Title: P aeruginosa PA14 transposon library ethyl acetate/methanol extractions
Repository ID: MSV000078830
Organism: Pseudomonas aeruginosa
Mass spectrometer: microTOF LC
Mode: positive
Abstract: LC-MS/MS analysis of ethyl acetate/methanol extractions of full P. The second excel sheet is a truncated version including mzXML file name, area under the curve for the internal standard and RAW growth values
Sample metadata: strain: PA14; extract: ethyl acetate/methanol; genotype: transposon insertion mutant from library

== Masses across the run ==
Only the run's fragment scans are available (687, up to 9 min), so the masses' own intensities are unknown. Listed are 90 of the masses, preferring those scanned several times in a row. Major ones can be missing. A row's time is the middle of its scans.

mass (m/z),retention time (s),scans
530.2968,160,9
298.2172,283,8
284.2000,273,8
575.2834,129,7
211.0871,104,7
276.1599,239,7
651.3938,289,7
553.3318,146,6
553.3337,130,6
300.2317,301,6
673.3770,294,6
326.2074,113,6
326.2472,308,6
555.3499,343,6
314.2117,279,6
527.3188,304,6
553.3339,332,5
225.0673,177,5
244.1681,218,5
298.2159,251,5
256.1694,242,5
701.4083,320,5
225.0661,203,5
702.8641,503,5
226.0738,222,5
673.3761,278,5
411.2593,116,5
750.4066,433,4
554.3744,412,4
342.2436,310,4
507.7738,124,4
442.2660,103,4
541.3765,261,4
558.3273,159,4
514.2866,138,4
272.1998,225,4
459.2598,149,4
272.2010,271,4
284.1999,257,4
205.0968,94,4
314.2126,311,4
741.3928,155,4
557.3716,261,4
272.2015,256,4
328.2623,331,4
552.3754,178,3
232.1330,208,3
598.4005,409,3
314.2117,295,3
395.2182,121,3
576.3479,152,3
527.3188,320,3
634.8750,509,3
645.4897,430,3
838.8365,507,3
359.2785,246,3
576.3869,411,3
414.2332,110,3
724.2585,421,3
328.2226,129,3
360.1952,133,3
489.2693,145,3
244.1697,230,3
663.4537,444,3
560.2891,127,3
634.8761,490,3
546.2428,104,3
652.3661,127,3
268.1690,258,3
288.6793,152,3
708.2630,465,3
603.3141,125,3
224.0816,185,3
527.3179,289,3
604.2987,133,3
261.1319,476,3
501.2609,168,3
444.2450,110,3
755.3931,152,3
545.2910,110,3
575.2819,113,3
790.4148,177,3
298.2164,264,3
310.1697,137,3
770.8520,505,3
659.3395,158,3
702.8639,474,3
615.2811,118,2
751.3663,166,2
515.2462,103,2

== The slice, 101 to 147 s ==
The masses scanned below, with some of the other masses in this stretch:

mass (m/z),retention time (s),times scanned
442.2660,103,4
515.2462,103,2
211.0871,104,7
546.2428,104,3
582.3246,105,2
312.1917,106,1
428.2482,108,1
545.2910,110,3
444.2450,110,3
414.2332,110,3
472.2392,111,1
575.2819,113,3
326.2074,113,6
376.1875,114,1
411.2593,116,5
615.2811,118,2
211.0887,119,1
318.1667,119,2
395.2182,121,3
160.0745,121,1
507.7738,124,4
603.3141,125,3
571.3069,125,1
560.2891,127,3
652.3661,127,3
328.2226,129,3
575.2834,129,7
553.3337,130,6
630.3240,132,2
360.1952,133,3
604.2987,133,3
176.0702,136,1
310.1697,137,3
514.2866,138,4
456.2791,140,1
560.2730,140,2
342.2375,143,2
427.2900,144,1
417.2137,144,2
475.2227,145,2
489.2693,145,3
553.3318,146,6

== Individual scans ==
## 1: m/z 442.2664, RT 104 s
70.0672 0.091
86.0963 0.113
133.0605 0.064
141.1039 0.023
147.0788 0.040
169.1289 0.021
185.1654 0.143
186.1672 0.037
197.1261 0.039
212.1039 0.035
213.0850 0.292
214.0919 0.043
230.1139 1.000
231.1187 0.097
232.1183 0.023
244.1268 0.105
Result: C20H36N5O6+; most likely C20H35N5O6 as [M+H]+. No structure assigned.
Fragment ions: 230.1139 = C9H16N3O4+ | 214.0919 = C7H12N5O3+ | 185.1654 = C10H21N2O+ | 133.0605 = C4H9N2O3+ | 86.0963 = C5H12N+
Candidates for C20H35N5O6 [M+H]+, with the chance of each: CCC(C)C(N)C(=O)NC(C(=O)N1CCCC1C(=O)NC(CC(N)=O)C(=O)O)C(C)C (in silico): 10% | CC(C)CC(N)C(=O)NC(C(=O)N1CCCC1C(=O)NC(CC(N)=O)C(=O)O)C(C)C (in silico): 7% | something else: 83%

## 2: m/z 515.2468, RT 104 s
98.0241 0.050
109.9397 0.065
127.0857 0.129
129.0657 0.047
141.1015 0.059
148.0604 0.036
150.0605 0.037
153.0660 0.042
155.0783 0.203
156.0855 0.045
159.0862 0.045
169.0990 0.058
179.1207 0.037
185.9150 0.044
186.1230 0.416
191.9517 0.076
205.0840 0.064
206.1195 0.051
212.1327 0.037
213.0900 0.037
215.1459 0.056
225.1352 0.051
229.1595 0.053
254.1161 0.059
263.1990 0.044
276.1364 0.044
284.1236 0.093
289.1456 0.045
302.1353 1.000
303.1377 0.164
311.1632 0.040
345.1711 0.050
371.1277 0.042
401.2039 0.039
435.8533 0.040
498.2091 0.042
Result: C21H35N6O9+; most likely C21H34N6O9 as [M+H]+. No structure assigned. Class: Carboxylic acids and derivatives.
Fragment ions: 284.1236 = C12H18N3O5+ | 229.1595 = C16H21O+ | 206.1195 = C12H16NO2+ | 186.1230 = C8H16N3O2+ | 169.0990 = C8H13N2O2+ | 159.0862 = C5H11N4O2+ | 153.0660 = C7H9N2O2+ | 141.1015 = C7H13N2O+ | 129.0657 = C5H9N2O2+ | 127.0857 = C6H11N2O+ | 98.0241 = C4H4NO2+
Candidates for C21H34N6O9 [M+H]+, with the chance of each: CC(C)C(NC(=O)C(N)CC(N)=O)C(=O)N1CCCC1C(=O)NCC(=O)NC(CCC(=O)O)C(=O)O (in silico): 21% | something else: 79%

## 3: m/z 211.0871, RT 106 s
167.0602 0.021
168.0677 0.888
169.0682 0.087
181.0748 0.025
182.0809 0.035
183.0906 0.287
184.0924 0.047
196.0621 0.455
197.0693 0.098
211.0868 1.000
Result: C13H10N2O, seen as [M+H]+; assigned to Pyocyanin, C[n+]1c2ccccc2nc2c([O-])cccc21. Class: Diazanaphthalenes.
Fragment ions: 211.0868 = C13H11N2O+ (precursor) | 197.0693 = C12H9N2O+ | 183.0906 = C12H11N2+
Candidates for C13H10N2O [M+H]+, with the chance of each: Pyocyanin, C[n+]1c2ccccc2nc2c([O-])cccc21: 90% | something else: 10%

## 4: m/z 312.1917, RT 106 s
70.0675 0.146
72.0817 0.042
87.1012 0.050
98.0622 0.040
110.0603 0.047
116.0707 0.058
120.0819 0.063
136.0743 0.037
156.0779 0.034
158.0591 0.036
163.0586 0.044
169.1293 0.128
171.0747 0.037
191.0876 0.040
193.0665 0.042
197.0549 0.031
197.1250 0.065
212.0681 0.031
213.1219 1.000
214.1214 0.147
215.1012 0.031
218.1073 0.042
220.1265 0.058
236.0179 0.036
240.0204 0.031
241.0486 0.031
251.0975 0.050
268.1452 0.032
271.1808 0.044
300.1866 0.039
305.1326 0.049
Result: [M+H]+ of C15H25N3O4: Val-pro-pro, CC(C)C(N)C(=O)N1CCCC1C(=O)N1CCCC1C(=O)O, or an isomer much like it. Class: Polypeptides.
Fragment ions: 220.1265 = C8H18N3O4+ | 214.1214 = C14H16NO+ | 213.1219 = C10H17N2O3+ | 120.0819 = C8H10N+ | 116.0707 = C5H10NO2+ | 110.0603 = C6H8NO+ | 72.0817 = C4H10N+

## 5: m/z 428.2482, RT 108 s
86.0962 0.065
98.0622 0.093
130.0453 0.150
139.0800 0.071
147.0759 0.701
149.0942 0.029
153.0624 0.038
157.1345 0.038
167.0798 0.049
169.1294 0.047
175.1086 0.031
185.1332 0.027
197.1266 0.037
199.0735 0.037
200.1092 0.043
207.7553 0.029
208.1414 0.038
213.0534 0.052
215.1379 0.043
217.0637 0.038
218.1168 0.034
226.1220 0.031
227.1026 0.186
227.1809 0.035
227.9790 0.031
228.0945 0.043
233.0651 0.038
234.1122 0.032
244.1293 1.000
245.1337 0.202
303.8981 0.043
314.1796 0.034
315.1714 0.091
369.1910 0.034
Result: C19H34N5O6+; most likely C19H33N5O6 as [M+H]+. No structure assigned. Class: Polypeptides.
Fragment ions: 315.1714 = C18H23N2O3+ | 244.1293 = C10H18N3O4+ | 227.1026 = C10H15N2O4+ | 215.1379 = C10H19N2O3+ | 213.0534 = C13H9O3+ | 200.1092 = C13H14NO+ | 147.0759 = C5H11N2O3+ | 86.0962 = C5H12N+
Candidates for C19H33N5O6 [M+H]+, with the chance of each: CCC(C)C(NC(=O)C(C)N)C(=O)N1CCCC1C(=O)NC(CCC(N)=O)C(=O)O (in silico): 14% | CC(C)CC(NC(=O)C(C)N)C(=O)N1CCCC1C(=O)NC(CCC(N)=O)C(=O)O (in silico): 9% | something else: 77%

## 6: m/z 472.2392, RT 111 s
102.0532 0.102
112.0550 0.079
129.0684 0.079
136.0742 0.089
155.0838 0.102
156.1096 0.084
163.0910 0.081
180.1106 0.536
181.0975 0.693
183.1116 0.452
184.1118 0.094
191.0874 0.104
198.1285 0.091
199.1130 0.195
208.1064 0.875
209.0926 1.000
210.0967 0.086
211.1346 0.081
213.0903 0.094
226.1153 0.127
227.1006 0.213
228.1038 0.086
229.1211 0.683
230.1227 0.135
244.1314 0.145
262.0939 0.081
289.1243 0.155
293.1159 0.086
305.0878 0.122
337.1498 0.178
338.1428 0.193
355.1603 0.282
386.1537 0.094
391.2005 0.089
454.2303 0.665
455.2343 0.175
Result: C20H34N5O8+; most likely C20H33N5O8 as [M+H]+. No structure assigned.
Fragment ions: 454.2303 = C20H32N5O7+ | 391.2005 = C19H27N4O5+ | 386.1537 = C16H24N3O8+ | 355.1603 = C15H23N4O6+ | 337.1498 = C15H21N4O5+ | 262.0939 = C10H16NO7+ | 229.1211 = C15H17O2+ | 226.1153 = C5H16N5O5+ | 213.0903 = C14H13O2+ | 211.1346 = C12H19O3+ | 209.0926 = C10H13N2O3+ | 199.1130 = C14H15O+ | 198.1285 = C14H16N+ | 191.0874 = C15H11+ | 184.1118 = C13H14N+ | 183.1116 = C9H15N2O2+ | 181.0975 = C9H13N2O2+ | 155.0838 = C12H11+ | 129.0684 = C10H9+
Candidates for C20H33N5O8 [M+H]+, with the chance of each: CC(C)C(NC(=O)C(CCC(=O)O)NC(=O)C1CCCN1C(=O)C(N)CCC(N)=O)C(=O)O (in silico): 12% | something else: 88%

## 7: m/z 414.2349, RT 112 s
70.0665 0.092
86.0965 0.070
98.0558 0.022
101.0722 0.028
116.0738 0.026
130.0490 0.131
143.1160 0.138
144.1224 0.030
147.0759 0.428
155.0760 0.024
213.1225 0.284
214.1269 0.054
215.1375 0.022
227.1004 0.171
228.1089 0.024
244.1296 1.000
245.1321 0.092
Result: C18H32N5O6+; most likely C18H31N5O6 as [M+H]+. No structure assigned. Class: Polypeptides.
Fragment ions: 244.1296 = C10H18N3O4+ | 213.1225 = C10H17N2O3+ | 147.0759 = C5H11N2O3+ | 130.0490 = C5H8NO3+ | 86.0965 = C5H12N+ | 70.0665 = C4H8N+
Candidates for C18H31N5O6 [M+H]+, with the chance of each: CCC(C)C(NC(=O)CN)C(=O)N1CCCC1C(=O)NC(CCC(N)=O)C(=O)O (in silico): 11% | CC(C)CC(NC(=O)CN)C(=O)N1CCCC1C(=O)NC(CCC(N)=O)C(=O)O (in silico): 10% | something else: 79%

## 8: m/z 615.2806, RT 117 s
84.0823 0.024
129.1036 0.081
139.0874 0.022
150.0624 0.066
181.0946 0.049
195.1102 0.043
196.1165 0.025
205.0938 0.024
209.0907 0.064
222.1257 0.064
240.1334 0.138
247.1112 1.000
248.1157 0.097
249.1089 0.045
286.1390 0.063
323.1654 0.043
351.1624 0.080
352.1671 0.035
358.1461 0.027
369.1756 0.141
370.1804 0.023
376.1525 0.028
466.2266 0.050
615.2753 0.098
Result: C26H43N6O9S+; most likely C26H42N6O9S as [M+H]+. No structure assigned. Class: Polypeptides.
Fragment ions: 615.2753 = C26H43N6O9S+ (precursor) | 240.1334 = C11H18N3O3+ | 209.0907 = C10H13N2O3+ | 129.1036 = C6H13N2O+
Candidates for C26H42N6O9S [M+H]+, with the chance of each: CSCCC(NC(=O)C1CCCN1C(=O)C(CCC(=O)O)NC(=O)C(CCCCN)NC(=O)C1CCC(=O)N1)C(=O)O (in silico): 23% | something else: 77%

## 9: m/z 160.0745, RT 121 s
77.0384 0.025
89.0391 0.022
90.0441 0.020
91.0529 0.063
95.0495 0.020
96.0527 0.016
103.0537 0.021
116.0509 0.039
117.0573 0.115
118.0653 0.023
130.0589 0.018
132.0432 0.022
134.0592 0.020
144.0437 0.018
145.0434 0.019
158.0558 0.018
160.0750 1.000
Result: Composition C10H10NO+; not identified further.
Fragment ions: 160.0750 = C10H10NO+ (precursor) | 144.0437 = C9H6NO+ | 134.0592 = C8H8NO+ | 132.0432 = C8H6NO+ | 118.0653 = C8H8N+ | 116.0509 = C8H6N+ | 103.0537 = C8H7+ | 95.0495 = C6H7O+ | 91.0529 = C7H7+ | 89.0391 = C7H5+ | 77.0384 = C6H5+
Candidates for C10H9NO [M+H]+, with the chance of each: Hydroxymethylquinoline, Cc1cc(O)c2ccccc2n1: 26% | 6-ethenyl-2-methyl-1,3-benzoxazole, C=Cc1ccc2nc(C)oc2c1: 3% | something else: 71%

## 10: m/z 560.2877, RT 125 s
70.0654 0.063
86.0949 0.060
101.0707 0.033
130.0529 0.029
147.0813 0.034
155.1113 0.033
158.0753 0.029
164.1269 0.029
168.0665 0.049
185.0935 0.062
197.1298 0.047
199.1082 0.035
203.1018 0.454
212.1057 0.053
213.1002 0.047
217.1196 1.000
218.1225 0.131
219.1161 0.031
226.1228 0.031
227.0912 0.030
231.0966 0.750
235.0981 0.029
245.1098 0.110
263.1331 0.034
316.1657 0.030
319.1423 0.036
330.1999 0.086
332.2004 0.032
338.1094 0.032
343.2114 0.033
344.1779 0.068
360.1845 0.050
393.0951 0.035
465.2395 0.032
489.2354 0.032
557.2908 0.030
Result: C24H42N5O10+; most likely C24H41N5O10 as [M+H]+. No structure assigned. Class: Polypeptides.
Fragment ions: 231.0966 = C9H15N2O5+ | 217.1196 = C9H17N2O4+ | 212.1057 = C14H14NO+ | 203.1018 = C8H15N2O4+ | 197.1298 = C10H17N2O2+ | 185.0935 = C8H13N2O3+ | 168.0665 = C8H10NO3+ | 86.0949 = C5H12N+ | 70.0654 = C4H8N+
Candidates for C24H41N5O10 [M+H]+, with the chance of each: CCC(C)C(NC(=O)C(CCC(=O)O)NC(=O)C(N)C(C)O)C(=O)N1CCCC1C(=O)NC(C(=O)O)C(C)O (in silico): 10% | CC(C)CC(NC(=O)C(CCC(=O)O)NC(=O)C(N)C(C)O)C(=O)N1CCCC1C(=O)NC(C(=O)O)C(C)O (in silico): 5% | something else: 85%

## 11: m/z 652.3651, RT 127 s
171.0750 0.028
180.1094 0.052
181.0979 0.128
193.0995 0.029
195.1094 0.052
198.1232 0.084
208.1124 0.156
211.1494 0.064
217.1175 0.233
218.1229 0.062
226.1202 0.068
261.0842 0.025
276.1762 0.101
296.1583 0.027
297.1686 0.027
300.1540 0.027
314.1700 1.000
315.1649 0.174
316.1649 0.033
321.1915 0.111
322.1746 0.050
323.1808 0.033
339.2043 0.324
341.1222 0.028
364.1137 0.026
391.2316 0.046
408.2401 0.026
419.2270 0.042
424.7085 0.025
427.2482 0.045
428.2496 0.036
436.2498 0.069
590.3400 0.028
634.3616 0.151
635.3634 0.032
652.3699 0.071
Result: C30H50N7O9+; most likely C30H49N7O9 as [M+H]+. No structure assigned. Class: Polypeptides.
Fragment ions: 652.3699 = C30H50N7O9+ (precursor) | 634.3616 = C30H48N7O8+ | 208.1124 = C15H14N+ | 198.1232 = C9H16N3O2+ | 195.1094 = C5H15N4O4+ | 181.0979 = C9H13N2O2+
Candidates for C30H49N7O9 [M+H]+, with the chance of each: CC(C)CC(NC(=O)C1CCCN1C(=O)C(N)CCC(N)=O)C(=O)N1CCCC1C(=O)N1CCCC1C(=O)NC(C(=O)O)C(C)O (in silico): 8% | CCC(C)C(NC(=O)C1CCCN1C(=O)C(N)CCC(N)=O)C(=O)N1CCCC1C(=O)N1CCCC1C(=O)NC(C(=O)O)C(C)O (in silico): 4% | something else: 88%

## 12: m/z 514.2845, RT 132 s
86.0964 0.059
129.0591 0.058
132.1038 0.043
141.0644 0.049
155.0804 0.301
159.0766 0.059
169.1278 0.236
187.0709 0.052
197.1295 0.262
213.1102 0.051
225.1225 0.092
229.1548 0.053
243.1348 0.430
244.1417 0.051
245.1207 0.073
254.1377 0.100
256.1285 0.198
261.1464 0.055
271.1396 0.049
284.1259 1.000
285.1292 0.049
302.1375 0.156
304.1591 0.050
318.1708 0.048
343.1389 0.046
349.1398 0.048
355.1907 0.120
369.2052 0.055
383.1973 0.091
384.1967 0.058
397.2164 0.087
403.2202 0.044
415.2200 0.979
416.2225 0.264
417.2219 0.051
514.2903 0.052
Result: C23H40N5O8+; most likely C23H39N5O8 as [M+H]+. No structure assigned.
Fragment ions: 514.2903 = C23H40N5O8+ (precursor) | 415.2200 = C18H31N4O7+ | 383.1973 = C22H27N2O4+ | 343.1389 = C16H23O8+ | 318.1708 = C18H24NO4+ | 304.1591 = C11H22N5O5+ | 302.1375 = C12H20N3O6+ | 284.1259 = C12H18N3O5+ | 256.1285 = C11H18N3O4+ | 243.1348 = C11H19N2O4+ | 229.1548 = C11H21N2O3+ | 225.1225 = C11H17N2O3+ | 197.1295 = C10H17N2O2+ | 187.0709 = C7H11N2O4+ | 159.0766 = C6H11N2O3+ | 155.0804 = C7H11N2O2+ | 132.1038 = C6H14NO2+ | 86.0964 = C5H12N+
Candidates for C23H39N5O8 [M+H]+, with the chance of each: CC(C)CC(NC(=O)C(CCC(=O)O)NC(=O)CNC(=O)C1CCCN1C(=O)C(N)C(C)C)C(=O)O (in silico): 7% | CCC(C)C(NC(=O)C(CCC(=O)O)NC(=O)CNC(=O)C1CCCN1C(=O)C(N)C(C)C)C(=O)O (in silico): 4% | something else: 89%

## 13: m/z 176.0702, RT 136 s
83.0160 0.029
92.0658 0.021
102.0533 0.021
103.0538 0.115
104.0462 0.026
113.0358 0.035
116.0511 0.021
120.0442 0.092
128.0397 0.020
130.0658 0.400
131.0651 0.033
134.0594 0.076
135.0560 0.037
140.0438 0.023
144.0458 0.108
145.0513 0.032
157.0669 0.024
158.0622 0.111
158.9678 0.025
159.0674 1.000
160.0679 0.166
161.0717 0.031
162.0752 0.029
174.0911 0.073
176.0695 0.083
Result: C10H10NO2+; most likely C10H9NO2 as [M+H]+. No structure assigned. Class: Quinolines and derivatives.
Fragment ions: 176.0695 = C10H10NO2+ (precursor) | 144.0458 = C9H6NO+ | 134.0594 = C8H8NO+ | 130.0658 = C9H8N+ | 120.0442 = C7H6NO+ | 103.0538 = C8H7+
Candidates for C10H9NO2 [M+H]+, with the chance of each: 1-hydroxy-2-methylquinolin-4-one, Cc1cc(=O)c2ccccc2n1O: 46% | something else: 54%

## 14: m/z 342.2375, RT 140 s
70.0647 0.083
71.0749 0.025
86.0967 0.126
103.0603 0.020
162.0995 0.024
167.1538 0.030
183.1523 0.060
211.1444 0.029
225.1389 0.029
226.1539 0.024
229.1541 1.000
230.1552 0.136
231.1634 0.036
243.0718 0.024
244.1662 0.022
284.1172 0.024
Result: [M+H]+ of C17H31N3O4: diprotin A, CCC(C)C(N)C(=O)N1CCCC1C(=O)NC(C(=O)O)C(C)CC, or an isomer much like it. Class: Carboxylic acids and derivatives.
Fragment ions: 229.1541 = C11H21N2O3+ | 86.0967 = C5H12N+ | 70.0647 = C4H8N+
Candidates for C17H31N3O4 [M+H]+, with the chance of each: diprotin A, CCC(C)C(N)C(=O)N1CCCC1C(=O)NC(C(=O)O)C(C)CC: 14% | Leu-Pro-Ile, CCC(C)C(NC(=O)C1CCCN1C(=O)C(N)CC(C)C)C(=O)O: 4% | Ile-Pro-Leu, CCC(C)C(N)C(=O)N1CCCC1C(=O)NC(CC(C)C)C(=O)O: 4% | something else: 78%

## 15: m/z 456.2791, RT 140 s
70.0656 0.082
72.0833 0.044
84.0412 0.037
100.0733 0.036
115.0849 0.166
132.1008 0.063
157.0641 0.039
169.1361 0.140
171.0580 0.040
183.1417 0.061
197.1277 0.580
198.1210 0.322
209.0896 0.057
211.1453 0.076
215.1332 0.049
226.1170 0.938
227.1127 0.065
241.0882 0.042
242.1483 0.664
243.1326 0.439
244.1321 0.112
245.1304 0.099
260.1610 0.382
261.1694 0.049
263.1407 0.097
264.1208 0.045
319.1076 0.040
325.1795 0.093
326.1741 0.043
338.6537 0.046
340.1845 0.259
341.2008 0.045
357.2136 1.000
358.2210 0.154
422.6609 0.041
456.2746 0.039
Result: C21H38N5O6+; most likely C21H37N5O6 as [M+H]+. No structure assigned.
Fragment ions: 357.2136 = C16H29N4O5+ | 341.2008 = C19H25N4O2+ | 340.1845 = C16H26N3O5+ | 260.1610 = C11H22N3O4+ | 244.1321 = C15H18NO2+ | 227.1127 = C9H15N4O3+ | 211.1453 = C11H19N2O2+ | 197.1277 = C10H17N2O2+ | 132.1008 = C6H14NO2+ | 70.0656 = C4H8N+
Candidates for C21H37N5O6 [M+H]+, with the chance of each: CC(C)CC(NC(=O)C(CCC(N)=O)NC(=O)C1CCCN1C(=O)C(N)C(C)C)C(=O)O (in silico): 15% | CCC(C)C(NC(=O)C(CCC(N)=O)NC(=O)C1CCCN1C(=O)C(N)C(C)C)C(=O)O (in silico): 5% | something else: 80%

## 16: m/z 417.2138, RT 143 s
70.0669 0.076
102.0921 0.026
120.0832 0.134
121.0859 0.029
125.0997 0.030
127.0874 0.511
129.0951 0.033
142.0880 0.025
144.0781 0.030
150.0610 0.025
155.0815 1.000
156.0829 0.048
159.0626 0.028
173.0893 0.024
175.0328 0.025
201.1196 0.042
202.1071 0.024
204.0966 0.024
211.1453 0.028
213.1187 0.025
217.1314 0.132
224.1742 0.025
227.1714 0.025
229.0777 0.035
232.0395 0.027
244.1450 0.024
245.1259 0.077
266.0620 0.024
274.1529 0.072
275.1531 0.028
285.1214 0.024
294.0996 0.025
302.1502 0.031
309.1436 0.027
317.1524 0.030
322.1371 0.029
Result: C21H29N4O5+; most likely C21H28N4O5 as [M+H]+. No structure assigned. Class: Polypeptides.
Fragment ions: 274.1529 = C15H20N3O2+ | 155.0815 = C7H11N2O2+ | 127.0874 = C6H11N2O+ | 70.0669 = C4H8N+
Candidates for C21H28N4O5 [M+H]+, with the chance of each: NC(Cc1ccccc1)C(=O)N1CCCC1C(=O)NCC(=O)N1CCCC1C(=O)O: 34% | NCC(=O)N1CCCC1C(=O)NC(Cc1ccccc1)C(=O)N1CCCC1C(=O)O (in silico): 12% | something else: 54%

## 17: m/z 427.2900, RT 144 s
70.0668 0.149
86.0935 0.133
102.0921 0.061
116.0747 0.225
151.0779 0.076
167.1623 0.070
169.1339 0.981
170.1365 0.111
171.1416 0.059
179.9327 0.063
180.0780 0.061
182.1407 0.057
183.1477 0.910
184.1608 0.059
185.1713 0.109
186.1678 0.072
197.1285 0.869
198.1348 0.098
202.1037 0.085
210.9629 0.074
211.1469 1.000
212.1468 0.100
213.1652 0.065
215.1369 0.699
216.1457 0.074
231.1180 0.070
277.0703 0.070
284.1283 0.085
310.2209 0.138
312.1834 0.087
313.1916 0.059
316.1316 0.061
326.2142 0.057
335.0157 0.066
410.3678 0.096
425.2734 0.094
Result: C21H39N4O5+; most likely C21H38N4O5 as [M+H]+. No structure assigned. Class: Polypeptides.
Fragment ions: 313.1916 = C19H25N2O2+ | 231.1180 = C18H15+ | 215.1369 = C10H19N2O3+ | 213.1652 = C16H21+ | 211.1469 = C16H19+ | 197.1285 = C10H17N2O2+ | 183.1477 = C10H19N2O+ | 169.1339 = C9H17N2O+ | 102.0921 = C5H12NO+ | 70.0668 = C4H8N+
Candidates for C21H38N4O5 [M+H]+, with the chance of each: CC(C)CC(N)C(=O)NC(C(=O)N1CCCC1C(=O)NC(C(=O)O)C(C)C)C(C)C (in silico): 4% | CC(C)CC(NC(=O)C(N)C(C)C)C(=O)N1CCCC1C(=O)NC(C(=O)O)C(C)C: 4% | CCC(C)C(N)C(=O)NC(C(=O)N1CCCC1C(=O)NC(C(=O)O)C(C)C)C(C)C (in silico): 4% | CCC(C)C(NC(=O)C(N)C(C)C)C(=O)N1CCCC1C(=O)NC(C(=O)O)C(C)C (in silico): 3% | something else: 85%

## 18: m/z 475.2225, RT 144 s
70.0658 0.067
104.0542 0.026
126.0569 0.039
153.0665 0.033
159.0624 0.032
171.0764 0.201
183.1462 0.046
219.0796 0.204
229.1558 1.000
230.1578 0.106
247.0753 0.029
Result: Composition C20H35N4O7S+; not identified further.
Fragment ions: 229.1558 = C11H21N2O3+ | 171.0764 = C7H11N2O3+ | 70.0658 = C4H8N+

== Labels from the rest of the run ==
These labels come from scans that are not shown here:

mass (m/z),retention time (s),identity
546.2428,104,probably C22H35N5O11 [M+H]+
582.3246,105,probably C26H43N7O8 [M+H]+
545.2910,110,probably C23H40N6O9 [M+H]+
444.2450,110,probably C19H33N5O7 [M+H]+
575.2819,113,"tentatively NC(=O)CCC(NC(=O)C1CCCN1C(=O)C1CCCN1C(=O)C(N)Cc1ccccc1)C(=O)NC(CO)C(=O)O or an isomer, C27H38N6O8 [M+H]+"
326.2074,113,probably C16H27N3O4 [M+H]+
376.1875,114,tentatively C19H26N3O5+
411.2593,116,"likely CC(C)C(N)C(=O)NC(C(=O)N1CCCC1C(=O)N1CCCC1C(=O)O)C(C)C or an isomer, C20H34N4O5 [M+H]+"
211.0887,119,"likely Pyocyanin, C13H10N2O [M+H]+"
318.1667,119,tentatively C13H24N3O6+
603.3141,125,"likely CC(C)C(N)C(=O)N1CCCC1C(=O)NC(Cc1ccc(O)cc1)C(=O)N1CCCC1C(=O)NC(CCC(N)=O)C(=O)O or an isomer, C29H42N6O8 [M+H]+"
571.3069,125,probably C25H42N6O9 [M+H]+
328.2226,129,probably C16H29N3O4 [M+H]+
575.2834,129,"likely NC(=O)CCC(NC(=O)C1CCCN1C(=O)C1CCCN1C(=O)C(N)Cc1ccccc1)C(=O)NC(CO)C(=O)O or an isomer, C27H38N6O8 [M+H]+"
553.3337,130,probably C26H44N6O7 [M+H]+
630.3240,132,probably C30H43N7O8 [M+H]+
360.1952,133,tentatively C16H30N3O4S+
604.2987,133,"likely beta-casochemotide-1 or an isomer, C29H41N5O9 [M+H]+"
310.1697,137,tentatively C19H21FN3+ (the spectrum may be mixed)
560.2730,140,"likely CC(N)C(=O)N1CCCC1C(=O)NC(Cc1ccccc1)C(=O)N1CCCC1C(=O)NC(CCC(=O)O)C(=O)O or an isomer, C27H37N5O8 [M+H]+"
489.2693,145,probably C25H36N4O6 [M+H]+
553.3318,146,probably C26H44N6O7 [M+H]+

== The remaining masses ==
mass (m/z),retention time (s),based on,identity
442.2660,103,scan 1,probably C20H35N5O6 [M+H]+
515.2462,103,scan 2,probably C21H34N6O9 [M+H]+
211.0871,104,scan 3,"Pyocyanin, C13H10N2O [M+H]+"
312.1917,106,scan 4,"Val-pro-pro or an isomer, C15H25N3O4 [M+H]+"
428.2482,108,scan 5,probably C19H33N5O6 [M+H]+
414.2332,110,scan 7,probably C18H31N5O6 [M+H]+
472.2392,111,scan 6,probably C20H33N5O8 [M+H]+
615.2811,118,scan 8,probably C26H42N6O9S [M+H]+
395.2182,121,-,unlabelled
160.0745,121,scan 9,C10H10NO+
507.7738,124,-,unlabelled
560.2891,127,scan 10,probably C24H41N5O10 [M+H]+
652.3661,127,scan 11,probably C30H49N7O9 [M+H]+
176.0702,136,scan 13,probably C10H9NO2 [M+H]+
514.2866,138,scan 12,probably C23H39N5O8 [M+H]+
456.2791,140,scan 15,probably C21H37N5O6 [M+H]+
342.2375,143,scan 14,"diprotin A or an isomer, C17H31N3O4 [M+H]+"
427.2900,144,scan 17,probably C21H38N4O5 [M+H]+
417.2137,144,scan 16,probably C21H28N4O5 [M+H]+
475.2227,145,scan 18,C20H35N4O7S+